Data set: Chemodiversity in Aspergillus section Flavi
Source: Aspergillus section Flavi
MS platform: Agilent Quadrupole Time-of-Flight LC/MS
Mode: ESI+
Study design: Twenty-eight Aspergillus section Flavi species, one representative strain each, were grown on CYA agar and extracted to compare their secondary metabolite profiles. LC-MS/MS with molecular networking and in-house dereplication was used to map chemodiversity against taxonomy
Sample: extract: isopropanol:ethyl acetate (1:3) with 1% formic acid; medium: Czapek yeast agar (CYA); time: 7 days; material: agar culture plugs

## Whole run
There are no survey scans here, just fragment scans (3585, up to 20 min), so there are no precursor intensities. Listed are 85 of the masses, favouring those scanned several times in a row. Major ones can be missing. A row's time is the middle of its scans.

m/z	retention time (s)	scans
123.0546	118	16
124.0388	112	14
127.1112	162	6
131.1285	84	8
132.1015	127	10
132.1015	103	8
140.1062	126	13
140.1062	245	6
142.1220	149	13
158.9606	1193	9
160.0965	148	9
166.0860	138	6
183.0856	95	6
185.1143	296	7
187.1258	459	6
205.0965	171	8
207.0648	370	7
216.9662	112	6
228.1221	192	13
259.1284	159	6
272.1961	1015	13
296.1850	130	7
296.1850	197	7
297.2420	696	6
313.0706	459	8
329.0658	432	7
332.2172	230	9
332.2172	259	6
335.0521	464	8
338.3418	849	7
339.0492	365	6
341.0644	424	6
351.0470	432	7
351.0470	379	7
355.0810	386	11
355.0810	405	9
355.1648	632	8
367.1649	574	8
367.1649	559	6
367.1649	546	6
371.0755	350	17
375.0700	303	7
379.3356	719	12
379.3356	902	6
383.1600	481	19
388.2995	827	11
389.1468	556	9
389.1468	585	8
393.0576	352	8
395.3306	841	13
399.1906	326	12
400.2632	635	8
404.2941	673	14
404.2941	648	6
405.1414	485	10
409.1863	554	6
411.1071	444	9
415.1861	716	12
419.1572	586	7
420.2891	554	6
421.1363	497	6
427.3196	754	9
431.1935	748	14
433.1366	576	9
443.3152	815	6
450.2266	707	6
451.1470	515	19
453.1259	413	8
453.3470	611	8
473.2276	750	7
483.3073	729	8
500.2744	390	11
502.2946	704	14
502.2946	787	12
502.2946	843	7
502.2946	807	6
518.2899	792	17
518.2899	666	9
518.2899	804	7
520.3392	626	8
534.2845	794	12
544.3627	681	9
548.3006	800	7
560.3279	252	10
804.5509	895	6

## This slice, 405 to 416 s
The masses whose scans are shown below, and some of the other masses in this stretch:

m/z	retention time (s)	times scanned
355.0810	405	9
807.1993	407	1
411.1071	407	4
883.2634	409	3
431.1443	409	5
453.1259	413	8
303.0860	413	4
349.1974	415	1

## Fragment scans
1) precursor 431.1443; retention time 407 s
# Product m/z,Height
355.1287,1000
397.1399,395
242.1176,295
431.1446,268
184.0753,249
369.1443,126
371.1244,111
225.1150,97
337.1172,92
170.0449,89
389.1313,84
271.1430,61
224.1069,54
Ion C21H23N2O8+, likely [M+H]+ of C21H22N2O8; structure open. (p = 0.85).
Assigned peaks:
- 170.0449 C7H8NO4+
- 184.0753 C12H10NO+
- 224.1069 C15H14NO+
- 242.1176 C15H16NO2+
- 271.1430 C16H19N2O2+
- 337.1172 C19H17N2O4+ (C2H6O4 lost)
- 355.1287 C19H19N2O5+ (C2H4O3 lost)
- 369.1443 C20H21N2O5+ (CH2O3 lost)
- 371.1244 C19H19N2O6+ (C2H4O2 lost)
- 389.1313 C19H21N2O7+ (C2H2O lost)
- 431.1446 precursor

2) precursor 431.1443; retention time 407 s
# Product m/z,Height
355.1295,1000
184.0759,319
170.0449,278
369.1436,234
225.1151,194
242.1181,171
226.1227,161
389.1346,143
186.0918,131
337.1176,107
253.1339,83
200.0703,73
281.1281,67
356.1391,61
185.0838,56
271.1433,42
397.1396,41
Losses from the precursor: C2H2O to 389.1346. Tentative formulas, best first: C21H23N2O8+, score 0.37. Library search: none.

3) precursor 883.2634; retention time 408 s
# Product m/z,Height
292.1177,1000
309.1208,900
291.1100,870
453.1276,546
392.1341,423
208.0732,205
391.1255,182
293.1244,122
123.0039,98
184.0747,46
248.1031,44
Elutes with scan 1, and the two masses fit one molecule, C21H22N2O8, as [M+H]+ there and [2M+Na]+ here. So this ion is probably C42H44N4NaO16+.
Assigned peaks:
- 184.0747 C12H10NO+
- 208.0732 C12H11NNaO+
- 292.1177 C15H18NO5+

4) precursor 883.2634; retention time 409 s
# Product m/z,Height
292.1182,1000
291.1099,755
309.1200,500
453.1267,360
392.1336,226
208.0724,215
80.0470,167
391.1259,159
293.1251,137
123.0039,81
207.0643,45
Comes out with scan 1, and together they fit one molecule, C21H22N2O8, as [M+H]+ there and [2M+Na]+ here. That would make the ion C42H44N4NaO16+.
Assigned peaks:
- 80.0470 C3H7NNa+
- 292.1182 C15H18NO5+

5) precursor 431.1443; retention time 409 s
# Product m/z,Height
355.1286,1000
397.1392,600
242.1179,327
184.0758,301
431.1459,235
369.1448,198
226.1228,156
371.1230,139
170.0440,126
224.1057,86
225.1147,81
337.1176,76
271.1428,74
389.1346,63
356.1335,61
Losses from the precursor: C2H4O2 to 371.1230. Tentative formulas, best first: C21H23N2O8+, score 0.58. If right, neutral C21H22N2O8, [M+H]+. Assuming C21H23N2O8+: assigned ions: 389.1346 C19H21N2O7+, 371.1230 C19H19N2O6+, 369.1448 C20H21N2O5+, 355.1286 C19H19N2O5+, 337.1176 C19H17N2O4+, 271.1428 C16H19N2O2+, 242.1179 C15H16NO2+, 226.1228 C15H16NO+, 224.1057 C15H14NO+, 184.0758 C12H10NO+, 170.0440 C7H8NO4+. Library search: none.

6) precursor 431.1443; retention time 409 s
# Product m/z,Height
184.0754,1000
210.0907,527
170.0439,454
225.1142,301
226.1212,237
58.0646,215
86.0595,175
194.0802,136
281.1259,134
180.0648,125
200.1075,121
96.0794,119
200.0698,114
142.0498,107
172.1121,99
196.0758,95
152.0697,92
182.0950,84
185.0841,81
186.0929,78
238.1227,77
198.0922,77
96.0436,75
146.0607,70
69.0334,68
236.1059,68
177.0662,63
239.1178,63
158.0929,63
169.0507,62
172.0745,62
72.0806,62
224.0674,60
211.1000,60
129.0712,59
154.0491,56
Fragments with one fitting formula: 172.1121 C12H14N+, 142.0498 C6H8NO3+, 86.0595 C4H8NO+, 72.0806 C4H10N+, 58.0646 C3H8N+. Tentative formulas, best first: C21H23N2O8+, score 0.36. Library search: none.

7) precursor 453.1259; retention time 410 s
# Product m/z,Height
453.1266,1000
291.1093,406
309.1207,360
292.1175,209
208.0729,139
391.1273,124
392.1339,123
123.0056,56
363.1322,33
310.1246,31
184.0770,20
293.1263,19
Comes out with scan 1, and together they fit one molecule, C21H22N2O8, as [M+H]+ there and [M+Na]+ here. That would make the ion C21H22N2NaO8+.
Assigned peaks:
- 123.0056 C4H4NaO3+
- 208.0729 C12H11NNaO+
- 291.1093 C16H16N2NaO2+
- 292.1175 C15H18NO5+
- 391.1273 C20H20N2NaO5+ (CH2O3 lost)
- 453.1266 precursor

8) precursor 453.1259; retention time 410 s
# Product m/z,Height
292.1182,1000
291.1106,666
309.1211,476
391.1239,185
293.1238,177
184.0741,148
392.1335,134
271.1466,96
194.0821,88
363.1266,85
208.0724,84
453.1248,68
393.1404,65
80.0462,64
Elutes with scan 1, and together they fit one molecule, C21H22N2O8, as [M+H]+ there and [M+Na]+ here. So this ion is probably C21H22N2NaO8+.
Assigned peaks:
- 80.0462 C3H7NNa+
- 208.0724 C12H11NNaO+
- 292.1182 C15H18NO5+
- 391.1239 C20H20N2NaO5+ (CH2O3 lost)
- 453.1248 precursor

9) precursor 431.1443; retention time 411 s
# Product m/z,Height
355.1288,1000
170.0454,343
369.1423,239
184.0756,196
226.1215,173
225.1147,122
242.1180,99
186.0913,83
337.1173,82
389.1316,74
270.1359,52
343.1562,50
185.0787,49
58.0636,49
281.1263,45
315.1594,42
Ion C21H23N2O8+, likely [M+H]+ of C21H22N2O8; structure open. (p = 0.82).
Assigned peaks:
- 170.0454 C7H8NO4+
- 184.0756 C12H10NO+
- 186.0913 C12H12NO+
- 225.1147 C15H15NO+•
- 226.1215 C15H16NO+
- 242.1180 C15H16NO2+
- 281.1263 C17H17N2O2+
- 315.1594 C19H23O4+
- 337.1173 C19H17N2O4+ (C2H6O4 lost)
- 355.1288 C19H19N2O5+ (C2H4O3 lost)
- 369.1423 C20H21N2O5+ (CH2O3 lost)
- 389.1316 C19H21N2O7+ (C2H2O lost)

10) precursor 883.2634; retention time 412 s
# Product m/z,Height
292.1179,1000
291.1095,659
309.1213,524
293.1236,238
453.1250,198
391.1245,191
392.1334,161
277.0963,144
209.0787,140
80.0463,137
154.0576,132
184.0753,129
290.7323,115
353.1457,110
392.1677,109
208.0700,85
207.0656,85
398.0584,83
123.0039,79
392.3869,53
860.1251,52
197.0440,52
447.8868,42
Comes out with scan 1, and the two masses fit one molecule, C21H22N2O8, as [M+H]+ there and [2M+Na]+ here. The ion is then C42H44N4NaO16+.
Assigned peaks:
- 154.0576 C4H9N3NaO2+
- 184.0753 C12H10NO+
- 292.1179 C15H18NO5+

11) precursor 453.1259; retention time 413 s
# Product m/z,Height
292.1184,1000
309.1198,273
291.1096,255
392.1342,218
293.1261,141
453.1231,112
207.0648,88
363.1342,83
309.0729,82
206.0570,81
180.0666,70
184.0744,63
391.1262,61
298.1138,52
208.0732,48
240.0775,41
Comes out with scan 1, and together they fit one molecule, C21H22N2O8, as [M+H]+ there and [M+Na]+ here. That would make the ion C21H22N2NaO8+.
Assigned peaks:
- 206.0570 C12H9NNaO+
- 207.0648 C11H11O4+
- 208.0732 C12H11NNaO+
- 240.0775 C16H11NNa+
- 291.1096 C16H16N2NaO2+
- 292.1184 C15H18NO5+
- 309.1198 C16H18N2NaO3+
- 391.1262 C20H20N2NaO5+ (CH2O3 lost)
- 453.1231 precursor

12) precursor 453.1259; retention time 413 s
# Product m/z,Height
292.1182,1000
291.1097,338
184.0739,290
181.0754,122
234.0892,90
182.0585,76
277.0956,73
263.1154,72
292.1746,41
Comes out with scan 1, and the two masses fit one molecule, C21H22N2O8, as [M+H]+ there and [M+Na]+ here. That would make the ion C21H22N2NaO8+.
Assigned peaks:
- 181.0754 C12H9N2+
- 182.0585 C12H8NO+
- 291.1097 C16H16N2NaO2+
- 292.1182 C15H18NO5+

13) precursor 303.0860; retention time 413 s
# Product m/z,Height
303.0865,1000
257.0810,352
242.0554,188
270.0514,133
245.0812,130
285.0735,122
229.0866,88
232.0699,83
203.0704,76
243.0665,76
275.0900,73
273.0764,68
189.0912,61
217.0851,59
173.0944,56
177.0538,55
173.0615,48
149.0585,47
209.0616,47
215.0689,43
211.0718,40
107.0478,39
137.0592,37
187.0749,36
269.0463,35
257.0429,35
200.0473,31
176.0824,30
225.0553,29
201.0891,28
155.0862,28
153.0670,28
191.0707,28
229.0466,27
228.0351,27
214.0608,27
Ion C16H15O6+, likely [M+H]+ of C16H14O6; structure open. (p = 0.93).
Assigned peaks:
- 107.0478 C7H7O+
- 137.0592 C8H9O2+
- 149.0585 C9H9O2+
- 155.0862 C12H11+
- 173.0944 C12H13O+
- 177.0538 C10H9O3+
- 187.0749 C12H11O2+
- 189.0912 C12H13O2+
- 191.0707 C11H11O3+
- 201.0891 C13H13O2+
- 203.0704 C12H11O3+
- 215.0689 C13H11O3+ (C3H4O3 lost)
- 217.0851 C13H13O3+ (C3H2O3 lost)
- 225.0553 C14H9O3+ (C2H6O3 lost)
- 229.0866 C14H13O3+ (C2H2O3 lost)
- 242.0554 C14H10O4+•
- 245.0812 C14H13O4+ (C2H2O2 lost)
- 257.0429 C14H9O5+ (C2H6O lost)
- 257.0810 C15H13O4+ (CH2O2 lost)
- 270.0514 C15H10O5+•
- 273.0764 C15H13O5+ (CH2O lost)
- 275.0900 C15H15O5+ (CO lost)
- 285.0735 C16H13O5+ (H2O lost)
- 303.0865 precursor

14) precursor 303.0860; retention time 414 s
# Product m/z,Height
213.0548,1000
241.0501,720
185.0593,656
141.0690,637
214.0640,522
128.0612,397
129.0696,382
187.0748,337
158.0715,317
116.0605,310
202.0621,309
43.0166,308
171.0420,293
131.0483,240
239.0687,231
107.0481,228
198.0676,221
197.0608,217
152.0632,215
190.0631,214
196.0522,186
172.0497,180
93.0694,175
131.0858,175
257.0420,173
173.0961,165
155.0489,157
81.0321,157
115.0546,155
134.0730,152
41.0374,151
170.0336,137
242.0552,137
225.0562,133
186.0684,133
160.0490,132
Ion C16H15O6+, likely [M+H]+ of C16H14O6; structure open. (p = 0.99).
Assigned peaks:
- 41.0374 C3H5+
- 43.0166 C2H3O+
- 81.0321 C5H5O+
- 93.0694 C7H9+
- 107.0481 C7H7O+
- 115.0546 C9H7+
- 128.0612 C10H8+•
- 129.0696 C10H9+
- 131.0483 C9H7O+
- 131.0858 C10H11+
- 134.0730 C9H10O+•
- 141.0690 C11H9+
- 155.0489 C11H7O+
- 158.0715 C11H10O+•
- 173.0961 C12H13O+
- 185.0593 C12H9O2+
- 187.0748 C12H11O2+
- 190.0631 C11H10O3+•
- 196.0522 C13H8O2+•
- 198.0676 C13H10O2+•
- 202.0621 C12H10O3+•
- 213.0548 C13H9O3+ (C3H6O3 lost)
- 239.0687 C15H11O3+ (CH2O2 + H2O lost)
- 241.0501 C14H9O4+ (C2H6O2 lost)
- 257.0420 C14H9O5+ (C2H6O lost)

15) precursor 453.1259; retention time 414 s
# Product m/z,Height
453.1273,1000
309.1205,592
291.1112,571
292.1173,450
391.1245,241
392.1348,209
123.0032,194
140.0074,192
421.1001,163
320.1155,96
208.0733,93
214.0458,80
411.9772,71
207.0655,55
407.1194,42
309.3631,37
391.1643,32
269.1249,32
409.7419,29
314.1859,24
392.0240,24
Appears at about the same time as scan 1, and together they fit one molecule, C21H22N2O8, as [M+H]+ there and [M+Na]+ here. So this ion is probably C21H22N2NaO8+.
Assigned peaks:
- 207.0655 C11H11O4+
- 208.0733 C12H11NNaO+
- 214.0458 C10H9NNaO3+
- 269.1249 C14H18N2NaO2+
- 292.1173 C15H18NO5+
- 320.1155 C19H16N2O3+•
- 391.1245 C20H20N2NaO5+ (CH2O3 lost)
- 407.1194 C20H20N2NaO6+ (CH2O2 lost)
- 421.1001 C20H18N2NaO7+ (CH4O lost)
- 453.1273 precursor

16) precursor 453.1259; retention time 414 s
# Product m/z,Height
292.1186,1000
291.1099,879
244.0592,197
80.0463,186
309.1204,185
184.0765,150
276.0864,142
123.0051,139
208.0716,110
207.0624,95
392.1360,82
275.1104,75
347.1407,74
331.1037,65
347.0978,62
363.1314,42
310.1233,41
Comes out with scan 1, and the two masses fit one molecule, C21H22N2O8, as [M+H]+ there and [M+Na]+ here. The ion is then C21H22N2NaO8+.
Assigned peaks:
- 80.0463 C3H7NNa+
- 123.0051 C4H4NaO3+
- 207.0624 C9H12NaO4+
- 208.0716 C12H11NNaO+
- 244.0592 C13H10NO4+
- 276.0864 C14H14NO5+
- 292.1186 C15H18NO5+
- 331.1037 C18H16N2NaO3+
- 347.0978 C18H16N2NaO4+

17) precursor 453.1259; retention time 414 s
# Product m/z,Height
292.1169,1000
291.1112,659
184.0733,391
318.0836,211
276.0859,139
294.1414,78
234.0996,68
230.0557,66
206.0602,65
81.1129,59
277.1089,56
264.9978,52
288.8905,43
Comes out with scan 1, and together they fit one molecule, C21H22N2O8, as [M+H]+ there and [M+Na]+ here. Going by this scan only: Tentative formulas, best first: C16H26N2O11P+, score 0.13. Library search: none.

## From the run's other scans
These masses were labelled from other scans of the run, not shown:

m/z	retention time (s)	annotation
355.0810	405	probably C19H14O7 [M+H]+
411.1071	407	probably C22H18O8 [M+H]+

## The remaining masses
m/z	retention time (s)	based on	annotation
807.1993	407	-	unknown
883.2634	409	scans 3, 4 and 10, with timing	probably [2M+Na]+ of the molecule that gives 431.1443 (C21H22N2O8)
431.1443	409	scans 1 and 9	probably C21H22N2O8 [M+H]+
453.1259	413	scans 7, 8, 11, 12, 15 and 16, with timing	probably [M+Na]+ of the molecule that gives 431.1443 (C21H22N2O8)
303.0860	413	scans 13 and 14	probably C16H14O6 [M+H]+
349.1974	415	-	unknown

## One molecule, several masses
- At 409 s, 3 masses probably come from one molecule, C21H22N2O8: 431.1443 [M+H]+, 453.1259 [M+Na]+ and 883.2634 [2M+Na]+.